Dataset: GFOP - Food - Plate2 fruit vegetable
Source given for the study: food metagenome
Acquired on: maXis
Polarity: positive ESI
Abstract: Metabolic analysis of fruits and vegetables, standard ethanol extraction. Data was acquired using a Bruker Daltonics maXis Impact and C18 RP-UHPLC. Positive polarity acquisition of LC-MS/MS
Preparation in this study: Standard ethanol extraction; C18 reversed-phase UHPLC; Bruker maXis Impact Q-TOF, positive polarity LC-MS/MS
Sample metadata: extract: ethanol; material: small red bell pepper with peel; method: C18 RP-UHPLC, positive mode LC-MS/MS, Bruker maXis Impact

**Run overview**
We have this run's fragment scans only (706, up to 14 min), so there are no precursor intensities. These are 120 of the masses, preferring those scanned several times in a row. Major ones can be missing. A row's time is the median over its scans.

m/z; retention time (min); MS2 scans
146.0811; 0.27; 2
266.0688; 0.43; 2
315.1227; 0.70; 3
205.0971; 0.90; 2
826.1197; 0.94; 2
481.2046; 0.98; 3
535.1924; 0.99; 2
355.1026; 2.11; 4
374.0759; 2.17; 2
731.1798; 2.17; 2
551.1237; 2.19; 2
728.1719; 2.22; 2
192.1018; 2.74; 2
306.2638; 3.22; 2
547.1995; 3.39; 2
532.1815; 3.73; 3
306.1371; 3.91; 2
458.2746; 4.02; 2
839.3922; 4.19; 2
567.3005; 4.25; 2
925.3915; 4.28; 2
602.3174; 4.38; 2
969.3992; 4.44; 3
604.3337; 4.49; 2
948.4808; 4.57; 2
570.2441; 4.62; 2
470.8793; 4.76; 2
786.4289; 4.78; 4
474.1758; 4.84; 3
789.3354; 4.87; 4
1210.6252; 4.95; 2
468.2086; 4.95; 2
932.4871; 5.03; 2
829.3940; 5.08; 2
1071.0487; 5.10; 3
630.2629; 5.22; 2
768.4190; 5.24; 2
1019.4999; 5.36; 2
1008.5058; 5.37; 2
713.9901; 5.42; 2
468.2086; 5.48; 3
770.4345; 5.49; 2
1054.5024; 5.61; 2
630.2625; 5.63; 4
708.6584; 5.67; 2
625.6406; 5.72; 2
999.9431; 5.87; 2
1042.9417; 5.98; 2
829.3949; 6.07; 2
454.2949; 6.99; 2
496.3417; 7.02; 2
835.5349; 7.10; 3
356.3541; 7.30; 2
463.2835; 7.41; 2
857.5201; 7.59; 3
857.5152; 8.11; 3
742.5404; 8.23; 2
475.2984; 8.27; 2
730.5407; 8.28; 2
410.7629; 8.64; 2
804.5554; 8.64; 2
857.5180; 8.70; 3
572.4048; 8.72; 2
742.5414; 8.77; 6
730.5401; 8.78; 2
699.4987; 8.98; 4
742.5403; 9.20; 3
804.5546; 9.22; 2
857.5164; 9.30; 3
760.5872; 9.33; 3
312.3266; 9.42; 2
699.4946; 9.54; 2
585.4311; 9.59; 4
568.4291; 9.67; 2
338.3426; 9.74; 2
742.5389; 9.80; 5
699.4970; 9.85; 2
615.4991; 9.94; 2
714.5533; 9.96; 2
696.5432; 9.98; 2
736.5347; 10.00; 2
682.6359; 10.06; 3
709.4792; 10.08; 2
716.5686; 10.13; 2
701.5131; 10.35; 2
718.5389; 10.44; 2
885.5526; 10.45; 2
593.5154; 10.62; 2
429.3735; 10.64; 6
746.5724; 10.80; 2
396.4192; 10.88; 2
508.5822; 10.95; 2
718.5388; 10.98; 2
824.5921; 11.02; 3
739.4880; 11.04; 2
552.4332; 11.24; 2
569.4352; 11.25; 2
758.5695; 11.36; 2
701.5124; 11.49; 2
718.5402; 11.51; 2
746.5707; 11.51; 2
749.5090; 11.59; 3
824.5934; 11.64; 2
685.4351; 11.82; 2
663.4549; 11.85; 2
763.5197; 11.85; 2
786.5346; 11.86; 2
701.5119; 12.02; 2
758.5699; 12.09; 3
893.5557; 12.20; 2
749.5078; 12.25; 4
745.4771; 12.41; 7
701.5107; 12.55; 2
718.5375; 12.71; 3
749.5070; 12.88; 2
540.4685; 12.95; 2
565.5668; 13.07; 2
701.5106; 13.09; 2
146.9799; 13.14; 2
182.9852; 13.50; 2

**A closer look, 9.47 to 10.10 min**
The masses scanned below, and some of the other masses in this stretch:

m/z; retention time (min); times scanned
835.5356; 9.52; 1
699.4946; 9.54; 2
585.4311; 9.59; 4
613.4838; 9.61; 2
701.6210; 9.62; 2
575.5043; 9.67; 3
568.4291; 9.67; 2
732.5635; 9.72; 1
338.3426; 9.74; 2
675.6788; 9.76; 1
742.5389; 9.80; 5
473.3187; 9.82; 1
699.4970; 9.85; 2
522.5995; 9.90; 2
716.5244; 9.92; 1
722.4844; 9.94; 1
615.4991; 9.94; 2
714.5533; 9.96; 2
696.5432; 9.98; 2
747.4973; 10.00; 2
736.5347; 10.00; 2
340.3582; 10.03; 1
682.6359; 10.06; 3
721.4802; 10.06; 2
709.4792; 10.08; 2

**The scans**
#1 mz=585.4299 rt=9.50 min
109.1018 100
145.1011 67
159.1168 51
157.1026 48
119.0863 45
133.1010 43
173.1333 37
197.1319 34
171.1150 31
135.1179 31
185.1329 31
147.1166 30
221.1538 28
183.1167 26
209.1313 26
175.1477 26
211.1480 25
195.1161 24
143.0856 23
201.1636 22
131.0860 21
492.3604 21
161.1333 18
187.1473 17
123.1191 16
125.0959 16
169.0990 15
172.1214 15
Likely formula C40H56O3 ([M+H]+, ion C40H57O3+). Class: Prenol lipids.
Ranked candidates for C40H56O3 [M+H]+:
  Antheraxanthin, CC(C=CC=C(C)C=CC1=C(C)CC(O)CC1(C)C)=CC=CC=C(C)C=CC=C(C)C=CC12OC1(C)CC(O)CC2(C)C, p=24%
  capsanthin, CC(C=CC=C(C)C=CC(=O)C1(C)CC(O)CC1(C)C)=CC=CC=C(C)C=CC=C(C)C=CC1=C(C)CC(O)CC1(C)C, p=21%
  CC(=O)CCCC(C)(C)C(=O)C=CC(C)=CC=CC(C)=CC=CC=C(C)C=CC=C(C)C=CC12OC1(C)CCCC2(C)C, p=4%
  something else, p=51%
Peak assignments:
  492.3604: C33H48O3+•
  221.1538: C14H21O2+
  211.1480: C16H19+
  209.1313: C16H17+
  201.1636: C15H21+
  197.1319: C15H17+
  195.1161: C15H15+
  187.1473: C14H19+
  185.1329: C14H17+
  183.1167: C14H15+
  175.1477: C13H19+
  173.1333: C13H17+
  161.1333: C12H17+
  159.1168: C12H15+
  157.1026: C12H13+
  147.1166: C11H15+
  145.1011: C11H13+
  143.0856: C11H11+
  135.1179: C10H15+
  133.1010: C10H13+
  131.0860: C10H11+
  125.0959: C8H13O+
  119.0863: C9H11+
  109.1018: C8H13+

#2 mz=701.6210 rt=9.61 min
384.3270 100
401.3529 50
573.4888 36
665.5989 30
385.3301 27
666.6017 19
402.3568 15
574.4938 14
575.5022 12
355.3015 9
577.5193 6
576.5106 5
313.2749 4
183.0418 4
Ion formula probably C44H81N2O4+.
Ranked candidates for C44H80N2O4 [M+H]+:
  CCCCCCC(O)CCCCCCCCCCC(=O)NCc1cccc(CNC(=O)CCCCCCCCCCC(O)CCCCCC)c1, p=14%
  CCCCCCC(O)CCCCCCCCCCC(=O)NCc1ccc(CNC(=O)CCCCCCCCCCC(O)CCCCCC)cc1, p=8%
  something else, p=78%
Peak assignments:
  665.5989: C44H77N2O2+ (loss of 2 H2O)
  577.5193: C37H69O4+ (loss of C7H12N2)
  575.5022: C37H67O4+ (loss of C7H14N2)
  573.4888: C37H65O4+ (loss of C7H16N2)
  401.3529: C26H45N2O+
  384.3270: C26H42NO+
  355.3015: C25H39O+
  313.2749: C19H37O3+

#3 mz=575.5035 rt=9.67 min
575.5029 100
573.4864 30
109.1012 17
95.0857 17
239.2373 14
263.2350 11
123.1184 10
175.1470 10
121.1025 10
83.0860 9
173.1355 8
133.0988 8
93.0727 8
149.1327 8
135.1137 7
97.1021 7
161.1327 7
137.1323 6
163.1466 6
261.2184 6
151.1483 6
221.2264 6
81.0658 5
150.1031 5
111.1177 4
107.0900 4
Ion formula probably C37H67O4+.
Peak assignments:
  575.5029: C37H67O4+ precursor
  239.2373: C16H31O+
  221.2264: C16H29+
  161.1327: C12H17+
  151.1483: C11H19+
  150.1031: C10H14O+•
  149.1327: C11H17+
  137.1323: C10H17+
  121.1025: C9H13+
  111.1177: C8H15+
  109.1012: C8H13+
  97.1021: C7H13+
  95.0857: C7H11+
  83.0860: C6H11+

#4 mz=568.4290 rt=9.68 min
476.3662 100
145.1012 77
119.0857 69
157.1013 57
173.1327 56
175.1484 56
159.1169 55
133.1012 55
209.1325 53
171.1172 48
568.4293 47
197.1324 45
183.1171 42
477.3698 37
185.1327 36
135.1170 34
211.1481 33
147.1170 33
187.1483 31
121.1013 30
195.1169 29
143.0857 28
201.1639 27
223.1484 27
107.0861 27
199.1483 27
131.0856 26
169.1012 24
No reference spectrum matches. Formula: undetermined. Low-mass fragments fit 173.1327 C13H17+, 171.1172 C13H15+, 169.1012 C13H13+, 159.1169 C12H15+, 157.1013 C12H13+, 147.1170 C11H15+, 145.1012 C11H13+, 143.0857 C11H11+, 135.1170 C10H15+, 133.1012 C10H13+, 131.0856 C10H11+, 121.1013 C9H13+, 119.0857 C9H11+, 107.0861 C8H11+.

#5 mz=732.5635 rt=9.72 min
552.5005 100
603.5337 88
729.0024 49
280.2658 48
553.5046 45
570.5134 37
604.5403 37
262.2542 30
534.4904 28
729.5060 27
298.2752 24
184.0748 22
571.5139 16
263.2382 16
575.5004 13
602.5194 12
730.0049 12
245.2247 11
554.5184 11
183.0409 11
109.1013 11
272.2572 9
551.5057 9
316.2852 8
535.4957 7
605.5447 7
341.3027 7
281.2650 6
A weak lead: HexCer 34:1;O4, C40H77NO10, [M+H]+.
Peak assignments:
  604.5403: C39H72O4+•
  603.5337: C39H71O4+
  602.5194: C38H68NO4+
  575.5004: C37H67O4+
  570.5134: C34H68NO5+ (loss of C6H10O5)
  554.5184: C34H68NO4+ (loss of C6H10O6)
  552.5005: C34H66NO4+ (loss of C6H12O6)
  551.5057: C35H67O4+ (loss of C5H11NO6)
  534.4904: C34H64NO3+ (loss of C6H14O7)
  316.2852: C18H38NO3+
  298.2752: C18H36NO2+
  280.2658: C18H34NO+
  272.2572: C16H34NO2+
  263.2382: C18H31O+
  262.2542: C18H32N+
  184.0748: C12H10NO+
  109.1013: C8H13+

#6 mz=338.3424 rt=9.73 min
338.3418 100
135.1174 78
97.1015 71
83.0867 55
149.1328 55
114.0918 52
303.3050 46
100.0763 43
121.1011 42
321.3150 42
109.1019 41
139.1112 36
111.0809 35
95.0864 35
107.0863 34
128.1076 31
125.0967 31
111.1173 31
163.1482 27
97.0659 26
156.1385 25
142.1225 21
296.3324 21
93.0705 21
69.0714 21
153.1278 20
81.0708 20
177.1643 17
Ion formula C22H44NO+; adduct and structure open. Class: Fatty Acyls.
Peak assignments:
  338.3418: C22H44NO+ precursor
  321.3150: C22H41O+ (loss of NH3)
  303.3050: C22H39+ (loss of H2O + NH3)
  296.3324: C20H42N+ (loss of C2H2O)
  177.1643: C13H21+
  163.1482: C12H19+
  156.1385: C9H18NO+ (loss of C13H26)
  153.1278: C10H17O+ (loss of C12H27N)
  149.1328: C11H17+
  142.1225: C8H16NO+ (loss of C14H28)
  139.1112: C9H15O+ (loss of C13H29N)
  135.1174: C10H15+
  128.1076: C7H14NO+
  125.0967: C8H13O+
  121.1011: C9H13+
  114.0918: C6H12NO+
  111.1173: C8H15+
  111.0809: C7H11O+
  109.1019: C8H13+
  107.0863: C8H11+
  100.0763: C5H10NO+
  97.1015: C7H13+
  97.0659: C6H9O+
  95.0864: C7H11+
  93.0705: C7H9+
  83.0867: C6H11+
  81.0708: C6H9+

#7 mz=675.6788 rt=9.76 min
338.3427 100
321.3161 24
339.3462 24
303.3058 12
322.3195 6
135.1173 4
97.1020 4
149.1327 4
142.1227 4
Ion formula C44H87N2O2+; adduct and structure open. Class: Fatty Acyls.
Peak assignments:
  338.3427: C22H44NO+
  321.3161: C22H41O+
  303.3058: C22H39+
  149.1327: C11H17+
  142.1227: C8H16NO+
  135.1173: C10H15+
  97.1020: C7H13+

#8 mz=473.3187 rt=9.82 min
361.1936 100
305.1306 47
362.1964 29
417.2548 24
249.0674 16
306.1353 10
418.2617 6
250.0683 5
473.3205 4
Likely formula C29H45O3P ([M+H]+, ion C29H46O3P+). Class: Benzene and substituted derivatives.
Ranked candidates for C29H45O3P [M+H]+:
  CC(C)(C)c1ccc(OP(C)(=O)Oc2ccc(C(C)(C)C)cc2C(C)(C)C)c(C(C)(C)C)c1, p=25%
  bis(2,4-ditert-butylphenyl) methyl phosphite, COP(Oc1ccc(C(C)(C)C)cc1C(C)(C)C)Oc1ccc(C(C)(C)C)cc1C(C)(C)C, p=14%
  Cc1cc(C(C)(C)C)c(OP(O)Oc2ccc(C(C)(C)C)cc2C(C)(C)C)c(C(C)(C)C)c1, p=11%
  something else, p=50%
Peak assignments:
  473.3205: C29H46O3P+ precursor
  417.2548: C25H38O3P+ (loss of C4H8)
  361.1936: C21H30O3P+ (loss of C8H16)
  305.1306: C17H22O3P+ (loss of C12H24)
  249.0674: C13H14O3P+

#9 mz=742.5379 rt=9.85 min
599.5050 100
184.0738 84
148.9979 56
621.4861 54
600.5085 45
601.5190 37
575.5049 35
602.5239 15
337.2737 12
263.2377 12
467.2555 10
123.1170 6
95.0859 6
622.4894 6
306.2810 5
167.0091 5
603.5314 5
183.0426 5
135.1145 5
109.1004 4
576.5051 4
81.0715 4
Ion formula C41H77NO8P+; adduct and structure open. Class: Glycerophospholipids.
Peak assignments:
  621.4861: C34H70O7P+ (loss of C7H7NO)
  601.5190: C39H69O4+ (loss of C2H8NO4P)
  599.5050: C39H67O4+
  575.5049: C37H67O4+ (loss of C4H10NO4P)
  337.2737: C21H37O3+
  306.2810: C20H36NO+
  263.2377: C18H31O+
  184.0738: C5H15NO4P+
  183.0426: C5H12O5P+
  123.1170: C9H15+
  109.1004: C8H13+
  95.0859: C7H11+

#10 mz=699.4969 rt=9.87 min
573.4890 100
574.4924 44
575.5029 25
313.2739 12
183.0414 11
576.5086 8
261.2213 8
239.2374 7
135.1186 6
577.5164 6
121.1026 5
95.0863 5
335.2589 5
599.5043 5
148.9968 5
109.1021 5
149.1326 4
Likely formula C39H71O8P ([M+H]+, ion C39H72O8P+). Class: Glycerophospholipids.
Peak assignments:
  599.5043: C39H67O4+
  577.5164: C37H69O4+ (loss of C2H3O4P)
  575.5029: C37H67O4+ (loss of C2H5O4P)
  573.4890: C37H65O4+ (loss of C2H7O4P)
  335.2589: C21H35O3+
  313.2739: C19H37O3+
  261.2213: C18H29O+
  239.2374: C16H31O+
  183.0414: C5H12O5P+
  149.1326: C11H17+
  109.1021: C8H13+
  95.0863: C7H11+

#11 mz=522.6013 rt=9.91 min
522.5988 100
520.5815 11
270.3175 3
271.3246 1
Ion formula C36H76N+; adduct and structure open.

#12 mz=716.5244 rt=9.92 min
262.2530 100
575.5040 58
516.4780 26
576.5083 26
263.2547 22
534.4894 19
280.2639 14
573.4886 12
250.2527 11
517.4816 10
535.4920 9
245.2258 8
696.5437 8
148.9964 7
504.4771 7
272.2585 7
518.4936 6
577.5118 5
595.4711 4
Fragments are those of a phosphatidylethanolamine. Mass fits PE 34:2, C39H74NO8P, as [M+H]+. Sum composition; the individual chains are not resolved.
Peak assignments:
  595.4711: C32H68O7P+ (loss of C7H7NO)
  575.5040: C37H67O4+ (loss of C2H8NO4P)
  573.4886: C37H65O4+
  534.4894: C34H64NO3+ (loss of C5H11O5P)
  518.4936: C34H64NO2+ (loss of C5H11O6P)
  516.4780: C34H62NO2+
  504.4771: C33H62NO2+
  280.2639: C18H34NO+
  272.2585: C16H34NO2+
  262.2530: C18H32N+
  250.2527: C17H32N+
  245.2258: C18H29+

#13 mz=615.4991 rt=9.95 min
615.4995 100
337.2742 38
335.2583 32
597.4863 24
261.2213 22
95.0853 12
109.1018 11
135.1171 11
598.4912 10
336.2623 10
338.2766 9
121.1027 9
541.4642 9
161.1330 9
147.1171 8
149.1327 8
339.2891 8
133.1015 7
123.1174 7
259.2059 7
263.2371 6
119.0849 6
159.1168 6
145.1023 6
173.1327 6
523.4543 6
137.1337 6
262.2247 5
Ion formula probably C39H67O5+.
Peak assignments:
  615.4995: C39H67O5+ precursor
  597.4863: C39H65O4+ (loss of H2O)
  541.4642: C36H61O3+ (loss of C3H6O2)
  523.4543: C36H59O2+ (loss of C3H8O3)
  339.2891: C21H39O3+
  337.2742: C21H37O3+
  335.2583: C21H35O3+
  263.2371: C18H31O+
  261.2213: C18H29O+
  259.2059: C18H27O+
  173.1327: C13H17+
  161.1330: C12H17+
  159.1168: C12H15+
  149.1327: C11H17+
  147.1171: C11H15+
  145.1023: C11H13+
  137.1337: C10H17+
  135.1171: C10H15+
  133.1015: C10H13+
  123.1174: C9H15+
  119.0849: C9H11+
  109.1018: C8H13+
  95.0853: C7H11+

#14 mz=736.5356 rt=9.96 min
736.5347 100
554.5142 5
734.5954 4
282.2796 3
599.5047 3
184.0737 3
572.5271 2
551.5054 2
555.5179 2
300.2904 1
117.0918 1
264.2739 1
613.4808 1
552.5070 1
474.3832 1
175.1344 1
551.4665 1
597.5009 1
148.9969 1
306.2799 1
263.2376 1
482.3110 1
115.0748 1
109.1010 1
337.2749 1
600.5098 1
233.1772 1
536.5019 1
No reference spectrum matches. Formula: undetermined. Low-mass fragments fit 117.0918 C6H13O2+, 109.1010 C8H13+.

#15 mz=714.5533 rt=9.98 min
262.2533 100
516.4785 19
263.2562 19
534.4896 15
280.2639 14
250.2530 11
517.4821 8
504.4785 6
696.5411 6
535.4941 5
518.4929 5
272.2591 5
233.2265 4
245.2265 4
A weak lead: HexCer 34:2;O3, C40H75NO9, [M+H]+.
Peak assignments:
  696.5411: C40H74NO8+ (loss of H2O)
  534.4896: C34H64NO3+ (loss of C6H12O6)
  518.4929: C34H64NO2+ (loss of C6H12O7)
  516.4785: C34H62NO2+ (loss of C6H14O7)
  504.4785: C33H62NO2+
  280.2639: C18H34NO+
  272.2591: C16H34NO2+
  262.2533: C18H32N+
  250.2530: C17H32N+
  245.2265: C18H29+
  233.2265: C17H29+

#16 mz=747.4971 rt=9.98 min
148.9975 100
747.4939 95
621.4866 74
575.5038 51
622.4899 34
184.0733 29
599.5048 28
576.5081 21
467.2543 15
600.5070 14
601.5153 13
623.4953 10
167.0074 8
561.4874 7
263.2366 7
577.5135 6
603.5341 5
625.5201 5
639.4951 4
Tentatively CCCCCC=CCC=CCCCCCCCC(=O)OCC(COP(=O)(O)OCC)OC(=O)CCCCCCCC=CCC=CCCCCC or a related isomer (C41H73O8P, [M+Na]+).
Ranked candidates for C41H73O8P [M+Na]+:
  CCCCCC=CCC=CCCCCCCCC(=O)OCC(COP(=O)(O)OCC)OC(=O)CCCCCCCC=CCC=CCCCCC, p=43%
  something else, p=57%
Peak assignments:
  747.4939: C41H73NaO8P+ precursor
  625.5201: C39H70NaO4+ (loss of C2H3O4P)
  167.0074: C2H9NaO5P+
  148.9975: C2H7NaO4P+

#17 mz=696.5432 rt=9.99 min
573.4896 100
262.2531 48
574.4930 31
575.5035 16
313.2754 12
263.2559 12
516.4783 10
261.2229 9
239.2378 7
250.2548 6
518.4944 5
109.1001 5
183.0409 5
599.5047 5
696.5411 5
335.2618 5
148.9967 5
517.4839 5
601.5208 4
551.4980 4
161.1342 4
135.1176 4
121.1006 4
Comes out with scan 15, and together they fit one molecule, C40H75NO9, as [M+H]+ there and [M+H-H2O]+ here. So this ion is probably C40H74NO8+.
Peak assignments:
  696.5411: C40H74NO8+ precursor
  601.5208: C39H69O4+ (loss of CH5NO4)
  599.5047: C39H67O4+
  575.5035: C37H67O4+ (loss of C3H7NO4)
  573.4896: C37H65O4+ (loss of C3H9NO4)
  518.4944: C34H64NO2+ (loss of C6H10O6)
  516.4783: C34H62NO2+ (loss of C6H12O6)
  313.2754: C19H37O3+
  262.2531: C18H32N+
  261.2229: C18H29O+
  250.2548: C17H32N+
  239.2378: C16H31O+
  135.1176: C10H15+
  121.1006: C9H13+

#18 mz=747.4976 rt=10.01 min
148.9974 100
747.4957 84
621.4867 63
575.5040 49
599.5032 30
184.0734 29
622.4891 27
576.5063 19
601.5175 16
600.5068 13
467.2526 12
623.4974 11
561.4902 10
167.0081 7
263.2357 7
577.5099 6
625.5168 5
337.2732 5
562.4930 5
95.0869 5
Tentatively CCCCCC=CCC=CCCCCCCCC(=O)OCC(COP(=O)(O)OCC)OC(=O)CCCCCCCC=CCC=CCCCCC or a related isomer (C41H73O8P, [M+Na]+).
Ranked candidates for C41H73O8P [M+Na]+:
  CCCCCC=CCC=CCCCCCCCC(=O)OCC(COP(=O)(O)OCC)OC(=O)CCCCCCCC=CCC=CCCCCC, p=43%
  something else, p=57%
Peak assignments:
  747.4957: C41H73NaO8P+ precursor
  625.5168: C39H70NaO4+ (loss of C2H3O4P)
  467.2526: C23H41NaO6P+
  167.0081: C2H9NaO5P+
  148.9974: C2H7NaO4P+

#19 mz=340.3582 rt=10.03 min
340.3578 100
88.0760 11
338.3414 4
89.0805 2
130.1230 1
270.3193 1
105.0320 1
Likely formula C22H45NO ([M+H]+, ion C22H46NO+).
Ranked candidates for C22H45NO [M+H]+:
  N-octadecylbutanamide, CCCCCCCCCCCCCCCCCCNC(=O)CCC, p=11%
  4-octadecylmorpholine, CCCCCCCCCCCCCCCCCCN1CCOCC1, p=6%
  2-methyl-N-octadecylpropanamide, CCCCCCCCCCCCCCCCCCNC(=O)C(C)C, p=3%
  something else, p=80%
Peak assignments:
  340.3578: C22H46NO+ precursor
  130.1230: C7H16NO+
  88.0760: C4H10NO+

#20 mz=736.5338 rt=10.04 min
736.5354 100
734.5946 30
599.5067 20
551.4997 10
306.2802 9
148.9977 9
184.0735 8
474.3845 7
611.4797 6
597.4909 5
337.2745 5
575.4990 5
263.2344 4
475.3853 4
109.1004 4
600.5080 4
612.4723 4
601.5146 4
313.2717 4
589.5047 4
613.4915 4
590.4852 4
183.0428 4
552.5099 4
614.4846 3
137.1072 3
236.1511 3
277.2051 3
Comes out with scan 15, and together they fit one molecule, C40H75NO9, as [M+H]+ there and [M+Na]+ here. Going by this scan only: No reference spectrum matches. Formula: undetermined. Low-mass fragments fit 137.1072 C8H13N2+.

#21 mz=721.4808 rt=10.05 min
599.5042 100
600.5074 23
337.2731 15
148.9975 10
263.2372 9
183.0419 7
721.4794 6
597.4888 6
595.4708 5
Likely formula C39H71O8P ([M+Na]+, ion C39H71NaO8P+). Class: Glycerophospholipids.
Peak assignments:
  721.4794: C39H71NaO8P+ precursor
  599.5042: C37H68NaO4+ (loss of C2H3O4P)
  597.4888: C37H66NaO4+ (loss of C2H5O4P)
  263.2372: C18H31O+
  148.9975: C2H7NaO4P+

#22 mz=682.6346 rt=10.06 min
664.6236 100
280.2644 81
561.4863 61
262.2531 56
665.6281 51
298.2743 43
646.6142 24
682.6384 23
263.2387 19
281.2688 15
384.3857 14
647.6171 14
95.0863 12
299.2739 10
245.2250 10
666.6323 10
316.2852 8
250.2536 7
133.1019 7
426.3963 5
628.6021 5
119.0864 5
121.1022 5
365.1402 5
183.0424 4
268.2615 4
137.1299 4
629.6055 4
Likely formula C42H83NO5 ([M+H]+, ion C42H84NO5+). Class: Sphingolipids.
Peak assignments:
  682.6384: C42H84NO5+ precursor
  664.6236: C42H82NO4+ (loss of H2O)
  646.6142: C42H80NO3+ (loss of 2 H2O)
  629.6055: C39H81O5+ (loss of C3H3N)
  628.6021: C42H78NO2+ (loss of 3 H2O)
  426.3963: C26H52NO3+
  384.3857: C24H50NO2+
  316.2852: C18H38NO3+
  299.2739: C22H35+
  298.2743: C18H36NO2+
  280.2644: C18H34NO+
  263.2387: C18H31O+
  262.2531: C18H32N+
  250.2536: C17H32N+
  245.2250: C18H29+
  133.1019: C10H13+
  121.1022: C9H13+
  119.0864: C9H11+
  95.0863: C7H11+

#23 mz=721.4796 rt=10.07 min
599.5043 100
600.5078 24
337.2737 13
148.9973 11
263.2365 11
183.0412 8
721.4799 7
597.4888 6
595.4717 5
Likely formula C39H71O8P ([M+Na]+, ion C39H71NaO8P+). Class: Glycerophospholipids.
Peak assignments:
  721.4799: C39H71NaO8P+ precursor
  599.5043: C37H68NaO4+ (loss of C2H3O4P)
  597.4888: C37H66NaO4+ (loss of C2H5O4P)
  148.9973: C2H7NaO4P+

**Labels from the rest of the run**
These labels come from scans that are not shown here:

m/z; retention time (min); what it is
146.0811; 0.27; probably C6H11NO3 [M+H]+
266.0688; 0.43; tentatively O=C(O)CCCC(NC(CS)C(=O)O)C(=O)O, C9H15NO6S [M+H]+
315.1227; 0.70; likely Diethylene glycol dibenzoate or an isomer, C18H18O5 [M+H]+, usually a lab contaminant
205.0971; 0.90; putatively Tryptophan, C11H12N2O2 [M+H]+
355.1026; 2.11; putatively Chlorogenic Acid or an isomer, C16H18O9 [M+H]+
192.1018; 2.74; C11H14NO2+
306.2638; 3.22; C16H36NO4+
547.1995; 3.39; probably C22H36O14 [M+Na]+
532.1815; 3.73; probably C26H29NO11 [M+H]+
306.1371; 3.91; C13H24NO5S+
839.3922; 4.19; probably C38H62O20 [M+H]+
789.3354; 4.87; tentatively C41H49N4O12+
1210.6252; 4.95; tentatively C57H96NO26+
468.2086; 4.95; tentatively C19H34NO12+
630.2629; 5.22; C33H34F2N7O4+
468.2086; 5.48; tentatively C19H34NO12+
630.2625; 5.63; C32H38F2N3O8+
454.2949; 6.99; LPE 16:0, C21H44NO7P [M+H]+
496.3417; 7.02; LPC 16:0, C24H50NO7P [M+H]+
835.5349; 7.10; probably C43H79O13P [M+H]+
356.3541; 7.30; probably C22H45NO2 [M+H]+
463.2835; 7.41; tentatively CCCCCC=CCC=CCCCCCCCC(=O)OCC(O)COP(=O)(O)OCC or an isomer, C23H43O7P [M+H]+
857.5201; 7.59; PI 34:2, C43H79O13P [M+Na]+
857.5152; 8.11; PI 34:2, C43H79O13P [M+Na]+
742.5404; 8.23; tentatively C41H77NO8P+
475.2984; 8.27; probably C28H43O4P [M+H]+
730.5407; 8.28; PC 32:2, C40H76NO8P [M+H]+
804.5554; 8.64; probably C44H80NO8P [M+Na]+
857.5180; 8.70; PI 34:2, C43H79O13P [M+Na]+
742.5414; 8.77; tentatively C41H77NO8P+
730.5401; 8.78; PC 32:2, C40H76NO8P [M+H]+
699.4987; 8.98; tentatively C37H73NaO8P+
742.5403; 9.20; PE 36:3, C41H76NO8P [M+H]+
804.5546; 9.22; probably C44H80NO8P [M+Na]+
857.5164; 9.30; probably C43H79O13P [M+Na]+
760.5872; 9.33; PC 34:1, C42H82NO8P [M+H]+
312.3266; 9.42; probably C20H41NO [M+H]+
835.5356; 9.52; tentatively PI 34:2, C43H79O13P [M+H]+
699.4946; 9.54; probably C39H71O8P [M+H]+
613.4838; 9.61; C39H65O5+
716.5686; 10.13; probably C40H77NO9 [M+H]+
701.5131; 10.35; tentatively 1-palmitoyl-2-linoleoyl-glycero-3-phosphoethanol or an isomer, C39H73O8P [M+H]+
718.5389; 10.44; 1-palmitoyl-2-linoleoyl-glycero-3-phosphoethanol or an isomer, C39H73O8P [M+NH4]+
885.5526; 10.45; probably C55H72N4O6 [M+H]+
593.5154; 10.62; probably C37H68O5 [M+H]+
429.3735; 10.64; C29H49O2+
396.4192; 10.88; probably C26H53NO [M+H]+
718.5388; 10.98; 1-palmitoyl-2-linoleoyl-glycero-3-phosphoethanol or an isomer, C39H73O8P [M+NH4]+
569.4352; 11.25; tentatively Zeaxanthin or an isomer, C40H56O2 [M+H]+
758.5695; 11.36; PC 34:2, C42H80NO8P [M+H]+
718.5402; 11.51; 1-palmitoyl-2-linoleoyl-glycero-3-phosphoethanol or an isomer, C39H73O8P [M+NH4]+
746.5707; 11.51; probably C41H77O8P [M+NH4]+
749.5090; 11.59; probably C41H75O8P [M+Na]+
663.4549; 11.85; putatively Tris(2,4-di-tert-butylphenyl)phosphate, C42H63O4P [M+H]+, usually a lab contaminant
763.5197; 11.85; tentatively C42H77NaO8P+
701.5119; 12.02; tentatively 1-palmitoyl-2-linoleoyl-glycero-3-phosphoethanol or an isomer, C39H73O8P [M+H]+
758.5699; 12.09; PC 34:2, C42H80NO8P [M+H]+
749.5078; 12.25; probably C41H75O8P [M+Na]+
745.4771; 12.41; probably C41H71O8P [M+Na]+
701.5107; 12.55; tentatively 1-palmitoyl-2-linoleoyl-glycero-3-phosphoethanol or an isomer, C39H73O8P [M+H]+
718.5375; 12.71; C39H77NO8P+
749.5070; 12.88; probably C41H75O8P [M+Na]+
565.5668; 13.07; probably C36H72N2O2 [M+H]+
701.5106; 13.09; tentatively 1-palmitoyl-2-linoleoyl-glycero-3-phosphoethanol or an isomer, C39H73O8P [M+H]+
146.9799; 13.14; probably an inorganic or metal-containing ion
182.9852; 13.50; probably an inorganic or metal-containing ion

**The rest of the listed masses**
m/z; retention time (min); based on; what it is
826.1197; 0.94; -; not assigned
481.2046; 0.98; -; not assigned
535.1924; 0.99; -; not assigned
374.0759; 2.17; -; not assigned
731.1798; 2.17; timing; probably [2M+Na]+ of the molecule that gives 355.1026 (putatively Chlorogenic Acid or an isomer)
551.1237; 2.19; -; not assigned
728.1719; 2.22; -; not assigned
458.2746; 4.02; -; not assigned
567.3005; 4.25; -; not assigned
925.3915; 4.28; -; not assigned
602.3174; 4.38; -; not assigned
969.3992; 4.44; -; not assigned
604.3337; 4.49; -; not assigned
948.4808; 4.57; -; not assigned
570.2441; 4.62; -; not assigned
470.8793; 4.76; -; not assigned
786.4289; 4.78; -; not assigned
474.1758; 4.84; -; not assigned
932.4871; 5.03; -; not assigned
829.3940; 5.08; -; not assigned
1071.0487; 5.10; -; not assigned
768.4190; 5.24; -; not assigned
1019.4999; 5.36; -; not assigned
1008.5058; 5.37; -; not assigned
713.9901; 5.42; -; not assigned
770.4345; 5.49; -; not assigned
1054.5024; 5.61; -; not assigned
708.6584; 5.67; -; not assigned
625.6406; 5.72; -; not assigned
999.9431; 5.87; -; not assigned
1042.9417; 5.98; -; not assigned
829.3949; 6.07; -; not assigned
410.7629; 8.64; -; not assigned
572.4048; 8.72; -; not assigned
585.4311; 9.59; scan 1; probably C40H56O3 [M+H]+
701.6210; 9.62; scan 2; tentatively C44H81N2O4+
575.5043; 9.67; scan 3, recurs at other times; tentatively C37H67O4+ (perhaps background, or a peak's tail)
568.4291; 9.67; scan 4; not assigned
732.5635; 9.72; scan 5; tentatively HexCer 34:1;O4, C40H77NO10 [M+H]+
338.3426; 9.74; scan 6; C22H44NO+
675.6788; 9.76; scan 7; C44H87N2O2+
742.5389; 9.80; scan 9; C41H77NO8P+
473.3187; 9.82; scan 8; probably C29H45O3P [M+H]+
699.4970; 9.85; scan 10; probably C39H71O8P [M+H]+
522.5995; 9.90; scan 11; probably C36H76N+
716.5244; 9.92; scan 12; PE 34:2, C39H74NO8P [M+H]+
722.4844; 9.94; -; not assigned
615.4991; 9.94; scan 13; tentatively C39H67O5+
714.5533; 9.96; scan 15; tentatively HexCer 34:2;O3, C40H75NO9 [M+H]+
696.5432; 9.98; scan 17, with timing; probably [M+H-H2O]+ of the molecule that gives 714.5533 (tentatively HexCer 34:2;O3)
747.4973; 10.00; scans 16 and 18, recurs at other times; tentatively CCCCCC=CCC=CCCCCCCCC(=O)OCC(COP(=O)(O)OCC)OC(=O)CCCCCCCC=CCC=CCCCCC or an isomer, C41H73O8P [M+Na]+ (perhaps background, or a peak's tail)
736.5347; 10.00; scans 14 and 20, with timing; probably [M+Na]+ of the molecule that gives 714.5533 (tentatively HexCer 34:2;O3)
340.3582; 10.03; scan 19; probably C22H45NO [M+H]+
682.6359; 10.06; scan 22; probably C42H83NO5 [M+H]+
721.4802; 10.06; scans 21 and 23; probably C39H71O8P [M+Na]+
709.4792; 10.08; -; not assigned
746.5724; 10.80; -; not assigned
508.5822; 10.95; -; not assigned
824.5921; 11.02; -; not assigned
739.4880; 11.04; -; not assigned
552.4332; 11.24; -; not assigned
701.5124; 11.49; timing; probably [M+H]+ of the molecule that gives 718.5402 (C39H73O8P)
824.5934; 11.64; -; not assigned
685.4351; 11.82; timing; probably [M+Na]+ of the molecule that gives 663.4549 (putatively Tris(2,4-di-tert-butylphenyl)phosphate), usually a lab contaminant
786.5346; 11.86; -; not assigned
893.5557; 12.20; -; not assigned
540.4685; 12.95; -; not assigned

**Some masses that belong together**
- At 2.11 min, 2 masses probably come from one molecule, putatively Chlorogenic Acid or an isomer (C16H18O9): 355.1026 [M+H]+ and 731.1798 [2M+Na]+.
- At 9.96 min, 3 masses probably come from one molecule, tentatively HexCer 34:2;O3 (C40H75NO9): 714.5533 [M+H]+, 736.5347 [M+Na]+ and 696.5432 [M+H-H2O]+.
- At 11.51 min, 2 masses probably come from one molecule, 1-palmitoyl-2-linoleoyl-glycero-3-phosphoethanol or an isomer (C39H73O8P): 718.5402 [M+NH4]+ and 701.5124 [M+H]+.
- At 11.85 min, 2 masses probably come from one molecule, putatively Tris(2,4-di-tert-butylphenyl)phosphate (C42H63O4P), usually a lab contaminant: 663.4549 [M+H]+ and 685.4351 [M+Na]+.